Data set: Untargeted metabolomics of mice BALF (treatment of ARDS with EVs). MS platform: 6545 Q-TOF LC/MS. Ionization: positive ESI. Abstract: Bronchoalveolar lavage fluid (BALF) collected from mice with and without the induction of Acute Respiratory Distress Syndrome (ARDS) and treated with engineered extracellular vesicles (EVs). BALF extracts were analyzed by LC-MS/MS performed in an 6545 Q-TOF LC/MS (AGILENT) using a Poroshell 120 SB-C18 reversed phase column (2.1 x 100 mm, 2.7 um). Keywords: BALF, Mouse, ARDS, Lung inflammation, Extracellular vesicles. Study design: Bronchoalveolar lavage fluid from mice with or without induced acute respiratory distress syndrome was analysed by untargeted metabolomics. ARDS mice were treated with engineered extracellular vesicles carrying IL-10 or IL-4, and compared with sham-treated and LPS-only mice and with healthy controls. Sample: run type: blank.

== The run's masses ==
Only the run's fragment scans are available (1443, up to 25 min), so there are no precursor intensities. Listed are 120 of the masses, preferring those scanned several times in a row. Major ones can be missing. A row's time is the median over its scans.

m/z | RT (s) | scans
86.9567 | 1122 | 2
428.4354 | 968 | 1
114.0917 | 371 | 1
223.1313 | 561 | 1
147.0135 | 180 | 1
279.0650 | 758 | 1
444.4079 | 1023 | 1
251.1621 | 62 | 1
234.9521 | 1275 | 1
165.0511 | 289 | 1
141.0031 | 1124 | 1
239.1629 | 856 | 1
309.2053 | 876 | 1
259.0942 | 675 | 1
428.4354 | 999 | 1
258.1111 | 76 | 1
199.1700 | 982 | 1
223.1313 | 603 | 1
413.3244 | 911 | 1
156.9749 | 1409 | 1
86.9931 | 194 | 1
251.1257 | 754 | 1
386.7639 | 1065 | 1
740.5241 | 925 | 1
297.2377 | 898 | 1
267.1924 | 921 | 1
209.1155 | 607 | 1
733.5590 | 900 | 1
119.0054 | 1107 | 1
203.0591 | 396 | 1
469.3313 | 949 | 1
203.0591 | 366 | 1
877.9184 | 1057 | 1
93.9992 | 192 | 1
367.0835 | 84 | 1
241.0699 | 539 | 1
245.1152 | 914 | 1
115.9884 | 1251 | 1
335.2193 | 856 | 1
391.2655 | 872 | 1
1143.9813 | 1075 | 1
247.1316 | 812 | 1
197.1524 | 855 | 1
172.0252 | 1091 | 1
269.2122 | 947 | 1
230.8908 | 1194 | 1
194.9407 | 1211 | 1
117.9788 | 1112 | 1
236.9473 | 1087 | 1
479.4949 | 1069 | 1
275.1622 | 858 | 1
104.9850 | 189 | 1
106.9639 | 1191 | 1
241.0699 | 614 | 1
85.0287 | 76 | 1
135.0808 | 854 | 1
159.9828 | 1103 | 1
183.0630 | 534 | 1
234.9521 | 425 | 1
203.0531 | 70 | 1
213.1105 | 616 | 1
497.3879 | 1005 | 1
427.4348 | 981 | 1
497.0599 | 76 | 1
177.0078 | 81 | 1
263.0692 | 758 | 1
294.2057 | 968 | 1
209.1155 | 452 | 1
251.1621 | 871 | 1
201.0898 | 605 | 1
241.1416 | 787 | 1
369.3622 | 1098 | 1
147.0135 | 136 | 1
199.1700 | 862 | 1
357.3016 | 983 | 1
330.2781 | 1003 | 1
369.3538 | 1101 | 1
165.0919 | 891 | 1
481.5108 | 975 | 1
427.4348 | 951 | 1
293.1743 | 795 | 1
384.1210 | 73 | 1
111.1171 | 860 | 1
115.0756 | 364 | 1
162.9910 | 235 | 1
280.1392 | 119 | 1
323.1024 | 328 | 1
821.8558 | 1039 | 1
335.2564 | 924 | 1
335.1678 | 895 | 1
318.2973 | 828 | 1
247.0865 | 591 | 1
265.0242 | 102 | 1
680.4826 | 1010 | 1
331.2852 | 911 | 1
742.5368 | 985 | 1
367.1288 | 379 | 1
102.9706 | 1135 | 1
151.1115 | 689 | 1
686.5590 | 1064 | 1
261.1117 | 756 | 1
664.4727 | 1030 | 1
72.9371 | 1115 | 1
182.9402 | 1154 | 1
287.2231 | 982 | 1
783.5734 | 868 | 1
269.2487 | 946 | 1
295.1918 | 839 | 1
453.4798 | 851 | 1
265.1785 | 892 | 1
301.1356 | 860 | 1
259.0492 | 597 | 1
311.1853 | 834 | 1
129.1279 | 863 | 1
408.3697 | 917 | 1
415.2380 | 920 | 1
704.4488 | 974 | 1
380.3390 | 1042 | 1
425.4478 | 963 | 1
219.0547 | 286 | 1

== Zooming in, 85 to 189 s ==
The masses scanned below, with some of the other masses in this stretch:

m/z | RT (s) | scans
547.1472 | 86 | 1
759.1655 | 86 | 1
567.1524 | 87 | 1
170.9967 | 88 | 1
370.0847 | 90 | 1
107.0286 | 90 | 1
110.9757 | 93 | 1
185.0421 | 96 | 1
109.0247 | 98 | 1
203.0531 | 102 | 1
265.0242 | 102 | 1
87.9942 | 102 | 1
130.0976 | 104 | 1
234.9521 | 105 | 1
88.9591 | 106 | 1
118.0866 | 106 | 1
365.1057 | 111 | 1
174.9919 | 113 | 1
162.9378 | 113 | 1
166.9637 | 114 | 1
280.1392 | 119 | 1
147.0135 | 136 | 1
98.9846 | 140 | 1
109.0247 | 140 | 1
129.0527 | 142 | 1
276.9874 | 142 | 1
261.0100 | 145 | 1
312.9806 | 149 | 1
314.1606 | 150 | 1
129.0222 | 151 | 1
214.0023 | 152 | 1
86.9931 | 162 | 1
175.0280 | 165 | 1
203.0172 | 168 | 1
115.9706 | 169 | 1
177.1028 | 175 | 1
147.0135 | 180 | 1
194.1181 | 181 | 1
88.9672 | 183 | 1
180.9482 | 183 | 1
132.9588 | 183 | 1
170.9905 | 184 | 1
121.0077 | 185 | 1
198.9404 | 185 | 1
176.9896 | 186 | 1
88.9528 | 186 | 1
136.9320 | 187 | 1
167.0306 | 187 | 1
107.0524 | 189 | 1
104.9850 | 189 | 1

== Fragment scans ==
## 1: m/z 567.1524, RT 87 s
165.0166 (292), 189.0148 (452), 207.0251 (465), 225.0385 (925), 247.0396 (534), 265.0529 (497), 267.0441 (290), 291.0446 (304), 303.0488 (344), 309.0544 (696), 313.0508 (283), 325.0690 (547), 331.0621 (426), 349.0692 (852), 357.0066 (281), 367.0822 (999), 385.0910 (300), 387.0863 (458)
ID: Mass differences fit C6H12O6 to 387.0863.

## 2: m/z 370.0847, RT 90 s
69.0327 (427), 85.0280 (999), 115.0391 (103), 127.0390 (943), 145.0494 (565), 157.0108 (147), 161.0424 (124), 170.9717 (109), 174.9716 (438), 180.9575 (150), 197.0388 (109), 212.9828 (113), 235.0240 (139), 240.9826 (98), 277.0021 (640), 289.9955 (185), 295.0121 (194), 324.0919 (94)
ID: Unknown.

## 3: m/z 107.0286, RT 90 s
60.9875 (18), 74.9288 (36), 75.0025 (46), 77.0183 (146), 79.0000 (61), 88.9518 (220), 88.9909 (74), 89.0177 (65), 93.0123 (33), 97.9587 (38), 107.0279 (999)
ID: Mass differences fit H2O to 89.0177, CH2O to 77.0183, CH4O to 75.0025.

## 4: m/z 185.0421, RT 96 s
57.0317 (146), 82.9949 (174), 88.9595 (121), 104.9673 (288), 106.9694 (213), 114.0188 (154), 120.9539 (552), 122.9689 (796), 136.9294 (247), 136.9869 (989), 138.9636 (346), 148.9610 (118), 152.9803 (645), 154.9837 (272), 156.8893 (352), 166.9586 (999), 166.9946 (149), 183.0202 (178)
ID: No annotation.

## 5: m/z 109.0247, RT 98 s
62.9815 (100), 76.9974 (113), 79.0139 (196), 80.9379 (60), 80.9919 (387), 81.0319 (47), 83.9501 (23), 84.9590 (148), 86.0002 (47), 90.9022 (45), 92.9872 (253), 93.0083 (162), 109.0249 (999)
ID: Mass differences fit CH2O to 79.0139, CH4O to 76.9974, C2H6O to 62.9815.

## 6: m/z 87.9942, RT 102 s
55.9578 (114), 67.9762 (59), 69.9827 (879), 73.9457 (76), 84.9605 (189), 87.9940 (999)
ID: Reads as inorganic or metal-containing ion. (p = 0.80)

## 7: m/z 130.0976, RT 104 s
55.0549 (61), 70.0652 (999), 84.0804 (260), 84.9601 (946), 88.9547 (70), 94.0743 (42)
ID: Tentative composition C5H12N3O+.

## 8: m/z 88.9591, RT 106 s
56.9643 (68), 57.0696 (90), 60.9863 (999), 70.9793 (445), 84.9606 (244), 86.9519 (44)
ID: Reads as inorganic or metal-containing ion. (p = 0.80)

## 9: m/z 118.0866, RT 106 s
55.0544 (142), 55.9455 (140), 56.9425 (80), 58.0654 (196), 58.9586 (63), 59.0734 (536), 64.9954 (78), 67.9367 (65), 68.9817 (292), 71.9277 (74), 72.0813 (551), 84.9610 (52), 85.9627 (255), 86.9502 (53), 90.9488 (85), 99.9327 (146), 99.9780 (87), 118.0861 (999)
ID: Composition C5H12NO2+; not identified further. (p = 1.00).
Assigned peaks:
  m/z 118.0861 C5H12NO2+ precursor
  m/z 72.0813 C4H10N+ (loss of CH2O2)
  m/z 58.0654 C3H8N+ (loss of C2H4O2)
  m/z 55.0544 C4H7+ (loss of CH5NO2)

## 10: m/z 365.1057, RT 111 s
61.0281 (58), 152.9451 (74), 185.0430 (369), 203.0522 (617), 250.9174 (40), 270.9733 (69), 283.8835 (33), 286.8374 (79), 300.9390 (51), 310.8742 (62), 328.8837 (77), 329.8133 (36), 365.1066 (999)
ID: Tentative composition C12H22NaO11+. (p = 0.69).
Assigned peaks:
  m/z 365.1066 C12H22NaO11+ precursor
  m/z 203.0522 C6H12NaO6+
  m/z 185.0430 C6H10NaO5+
  m/z 61.0281 C2H5O2+

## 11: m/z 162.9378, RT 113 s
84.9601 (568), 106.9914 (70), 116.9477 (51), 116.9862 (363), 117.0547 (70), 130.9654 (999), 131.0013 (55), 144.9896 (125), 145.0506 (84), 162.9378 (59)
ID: Reads as inorganic or metal-containing ion. (p = 0.80)

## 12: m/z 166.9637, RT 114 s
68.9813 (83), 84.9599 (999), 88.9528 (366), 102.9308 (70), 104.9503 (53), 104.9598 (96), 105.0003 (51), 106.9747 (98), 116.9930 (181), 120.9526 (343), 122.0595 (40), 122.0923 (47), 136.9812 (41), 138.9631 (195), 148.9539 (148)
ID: Reads as inorganic or metal-containing ion. (p = 0.80)

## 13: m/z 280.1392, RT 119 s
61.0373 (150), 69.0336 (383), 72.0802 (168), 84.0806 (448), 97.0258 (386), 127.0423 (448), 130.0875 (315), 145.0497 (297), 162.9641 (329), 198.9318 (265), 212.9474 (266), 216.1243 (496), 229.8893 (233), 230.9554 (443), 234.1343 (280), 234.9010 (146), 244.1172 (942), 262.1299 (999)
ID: C11H22NO7+; most likely C11H21NO7 as [M+H]+. No structure assigned. (p = 0.80).
Possible structures for C11H21NO7 [M+H]+ (probability):
  0.20 CC(C)C(NCC(=O)C(O)C(O)C(O)CO)C(=O)O
  0.17 N-(1-deoxy-fructopyranos-1-yl)-valine betaine, CC(C)C(NCC1(O)OCC(O)C(O)C1O)C(=O)O
  0.09 N-(1-Deoxy-1-fructosyl)valine, CC(C)C(NCC1(O)OC(CO)C(O)C1O)C(=O)O
  0.54 none of these
Assigned peaks:
  m/z 262.1299 C11H20NO6+ (loss of H2O)
  m/z 244.1172 C11H18NO5+ (loss of 2 H2O)
  m/z 234.1343 C10H20NO5+ (loss of CH2O2)
  m/z 216.1243 C10H18NO4+ (loss of CH2O2 + H2O)
  m/z 145.0497 C6H9O4+
  m/z 130.0875 C6H12NO2+
  m/z 84.0806 C5H10N+
  m/z 72.0802 C4H10N+
  m/z 69.0336 C4H5O+

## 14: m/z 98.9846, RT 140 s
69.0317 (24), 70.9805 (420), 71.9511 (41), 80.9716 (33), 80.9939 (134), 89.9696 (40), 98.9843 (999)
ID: Reads as inorganic or metal-containing ion. (p = 0.80)

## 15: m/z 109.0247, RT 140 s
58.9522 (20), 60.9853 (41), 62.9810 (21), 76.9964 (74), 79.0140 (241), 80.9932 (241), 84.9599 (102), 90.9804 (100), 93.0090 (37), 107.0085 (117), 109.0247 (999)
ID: Mass differences fit C2H4 to 80.9932, CH2O to 79.0140.

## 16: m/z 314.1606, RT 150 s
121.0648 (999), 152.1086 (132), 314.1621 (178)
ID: Composition C15H24NO6+; not identified further. (p = 0.99).
Assigned peaks:
  m/z 314.1621 C15H24NO6+ precursor
  m/z 121.0648 C8H9O+

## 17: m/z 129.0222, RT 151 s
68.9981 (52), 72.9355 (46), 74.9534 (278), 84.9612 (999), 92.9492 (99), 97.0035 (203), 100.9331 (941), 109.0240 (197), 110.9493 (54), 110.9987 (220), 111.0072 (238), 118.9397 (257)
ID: Reads as inorganic or metal-containing ion. (p = 0.80)

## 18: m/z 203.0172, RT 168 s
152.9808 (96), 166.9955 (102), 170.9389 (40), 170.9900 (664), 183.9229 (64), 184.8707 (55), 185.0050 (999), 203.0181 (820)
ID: C5H8NaO7+; most likely C5H8O7 as [M+Na]+. No structure assigned. (p = 0.96).
Possible structures for C5H8O7 [M+Na]+ (probability):
  0.13 COC(O)(C(=O)O)C(O)C(=O)O (in silico)
  0.06 COC(=O)C(O)C(O)(O)C(=O)O (in silico)
  0.81 none of these
Assigned peaks:
  m/z 203.0181 C5H8NaO7+ precursor
  m/z 185.0050 C5H6NaO6+ (loss of H2O)
  m/z 170.9900 C4H4NaO6+ (loss of CH4O)

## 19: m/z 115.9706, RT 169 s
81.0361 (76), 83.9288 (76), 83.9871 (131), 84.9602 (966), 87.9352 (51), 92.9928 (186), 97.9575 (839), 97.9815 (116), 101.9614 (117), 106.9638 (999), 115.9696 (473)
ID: Reads as inorganic or metal-containing ion. (p = 0.80)

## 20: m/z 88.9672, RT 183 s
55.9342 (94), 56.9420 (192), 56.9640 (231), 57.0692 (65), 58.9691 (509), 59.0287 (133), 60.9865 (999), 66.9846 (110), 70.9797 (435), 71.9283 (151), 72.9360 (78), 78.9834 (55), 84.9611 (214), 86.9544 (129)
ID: Reads as inorganic or metal-containing ion. (p = 0.80)

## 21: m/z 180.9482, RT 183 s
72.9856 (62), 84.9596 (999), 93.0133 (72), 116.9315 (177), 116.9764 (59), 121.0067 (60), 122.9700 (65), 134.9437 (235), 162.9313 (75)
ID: Reads as inorganic or metal-containing ion. (p = 0.80)

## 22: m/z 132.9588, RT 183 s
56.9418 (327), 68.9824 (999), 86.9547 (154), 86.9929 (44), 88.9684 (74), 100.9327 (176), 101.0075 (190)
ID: Reads as inorganic or metal-containing ion. (p = 0.80)

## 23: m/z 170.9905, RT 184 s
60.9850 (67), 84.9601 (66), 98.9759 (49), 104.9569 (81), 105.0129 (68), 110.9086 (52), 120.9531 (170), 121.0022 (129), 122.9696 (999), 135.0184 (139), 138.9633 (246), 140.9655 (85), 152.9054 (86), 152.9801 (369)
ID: Reads as inorganic or metal-containing ion. (p = 0.80)

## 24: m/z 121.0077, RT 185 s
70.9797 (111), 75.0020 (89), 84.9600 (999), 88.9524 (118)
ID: Reads as inorganic or metal-containing ion. (p = 0.80)

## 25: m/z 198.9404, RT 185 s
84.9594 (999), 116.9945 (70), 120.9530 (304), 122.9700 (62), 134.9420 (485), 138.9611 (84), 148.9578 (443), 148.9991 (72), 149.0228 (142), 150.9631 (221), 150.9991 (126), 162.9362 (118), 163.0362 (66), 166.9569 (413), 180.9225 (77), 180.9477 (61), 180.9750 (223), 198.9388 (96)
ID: Reads as inorganic or metal-containing ion. (p = 0.80)

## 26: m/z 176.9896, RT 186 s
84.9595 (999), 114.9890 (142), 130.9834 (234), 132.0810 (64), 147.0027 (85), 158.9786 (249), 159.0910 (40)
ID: Reads as inorganic or metal-containing ion. (p = 0.80)

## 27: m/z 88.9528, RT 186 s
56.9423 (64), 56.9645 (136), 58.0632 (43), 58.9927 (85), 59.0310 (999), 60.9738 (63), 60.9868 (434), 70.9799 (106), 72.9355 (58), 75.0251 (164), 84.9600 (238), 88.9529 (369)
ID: Reads as inorganic or metal-containing ion. (p = 0.80)

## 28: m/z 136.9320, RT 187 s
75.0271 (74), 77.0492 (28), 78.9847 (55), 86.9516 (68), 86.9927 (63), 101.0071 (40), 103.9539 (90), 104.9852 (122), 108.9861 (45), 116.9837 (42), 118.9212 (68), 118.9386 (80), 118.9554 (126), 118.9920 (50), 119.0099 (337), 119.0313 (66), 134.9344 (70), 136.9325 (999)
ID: Reads as inorganic or metal-containing ion. A better scan would help confirm this. (p = 0.75)

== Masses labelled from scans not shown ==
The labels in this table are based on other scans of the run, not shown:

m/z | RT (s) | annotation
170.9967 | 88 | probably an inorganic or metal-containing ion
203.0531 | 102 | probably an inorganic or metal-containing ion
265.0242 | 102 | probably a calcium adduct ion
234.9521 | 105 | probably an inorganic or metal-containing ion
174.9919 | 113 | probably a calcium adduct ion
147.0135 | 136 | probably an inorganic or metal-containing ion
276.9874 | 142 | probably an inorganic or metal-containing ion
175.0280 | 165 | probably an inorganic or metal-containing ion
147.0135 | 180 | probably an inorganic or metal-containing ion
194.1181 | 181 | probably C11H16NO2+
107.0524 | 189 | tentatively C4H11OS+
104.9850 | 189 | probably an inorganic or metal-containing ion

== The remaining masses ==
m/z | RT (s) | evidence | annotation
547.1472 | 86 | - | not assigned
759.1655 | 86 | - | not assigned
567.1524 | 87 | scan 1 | not assigned
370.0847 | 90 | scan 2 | not assigned
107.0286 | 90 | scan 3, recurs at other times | not assigned (perhaps background, or a peak's tail)
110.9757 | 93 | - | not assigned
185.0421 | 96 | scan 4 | not assigned
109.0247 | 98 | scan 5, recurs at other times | not assigned (perhaps background, or a peak's tail)
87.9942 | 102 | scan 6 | probably an inorganic or metal-containing ion
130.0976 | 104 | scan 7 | tentatively C5H12N3O+
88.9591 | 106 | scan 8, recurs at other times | probably an inorganic or metal-containing ion (perhaps background, or a peak's tail)
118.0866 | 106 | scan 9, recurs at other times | C5H12NO2+ (perhaps background, or a peak's tail)
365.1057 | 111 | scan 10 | tentatively C12H22NaO11+
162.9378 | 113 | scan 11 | probably an inorganic or metal-containing ion
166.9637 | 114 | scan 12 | probably an inorganic or metal-containing ion
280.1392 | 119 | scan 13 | probably C11H21NO7 [M+H]+
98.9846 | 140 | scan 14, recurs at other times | probably an inorganic or metal-containing ion (perhaps background, or a peak's tail)
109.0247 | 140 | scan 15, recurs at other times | not assigned (perhaps background, or a peak's tail)
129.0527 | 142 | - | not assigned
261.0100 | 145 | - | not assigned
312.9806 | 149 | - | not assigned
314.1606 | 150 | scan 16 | C15H24NO6+
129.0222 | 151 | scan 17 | probably an inorganic or metal-containing ion
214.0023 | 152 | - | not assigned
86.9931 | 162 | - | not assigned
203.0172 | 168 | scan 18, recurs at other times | probably C5H8O7 [M+Na]+ (perhaps background, or a peak's tail)
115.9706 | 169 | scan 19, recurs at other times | probably an inorganic or metal-containing ion (perhaps background, or a peak's tail)
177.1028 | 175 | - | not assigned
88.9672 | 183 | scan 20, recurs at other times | probably an inorganic or metal-containing ion (perhaps background, or a peak's tail)
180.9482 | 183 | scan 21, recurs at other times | probably an inorganic or metal-containing ion (perhaps background, or a peak's tail)
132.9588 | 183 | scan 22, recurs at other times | probably an inorganic or metal-containing ion (perhaps background, or a peak's tail)
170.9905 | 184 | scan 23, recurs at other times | probably an inorganic or metal-containing ion (perhaps background, or a peak's tail)
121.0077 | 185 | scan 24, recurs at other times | probably an inorganic or metal-containing ion (perhaps background, or a peak's tail)
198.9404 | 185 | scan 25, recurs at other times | probably an inorganic or metal-containing ion (perhaps background, or a peak's tail)
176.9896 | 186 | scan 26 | probably an inorganic or metal-containing ion
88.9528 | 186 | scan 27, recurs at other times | probably an inorganic or metal-containing ion (perhaps background, or a peak's tail)
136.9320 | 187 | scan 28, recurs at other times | probably an inorganic or metal-containing ion (perhaps background, or a peak's tail)
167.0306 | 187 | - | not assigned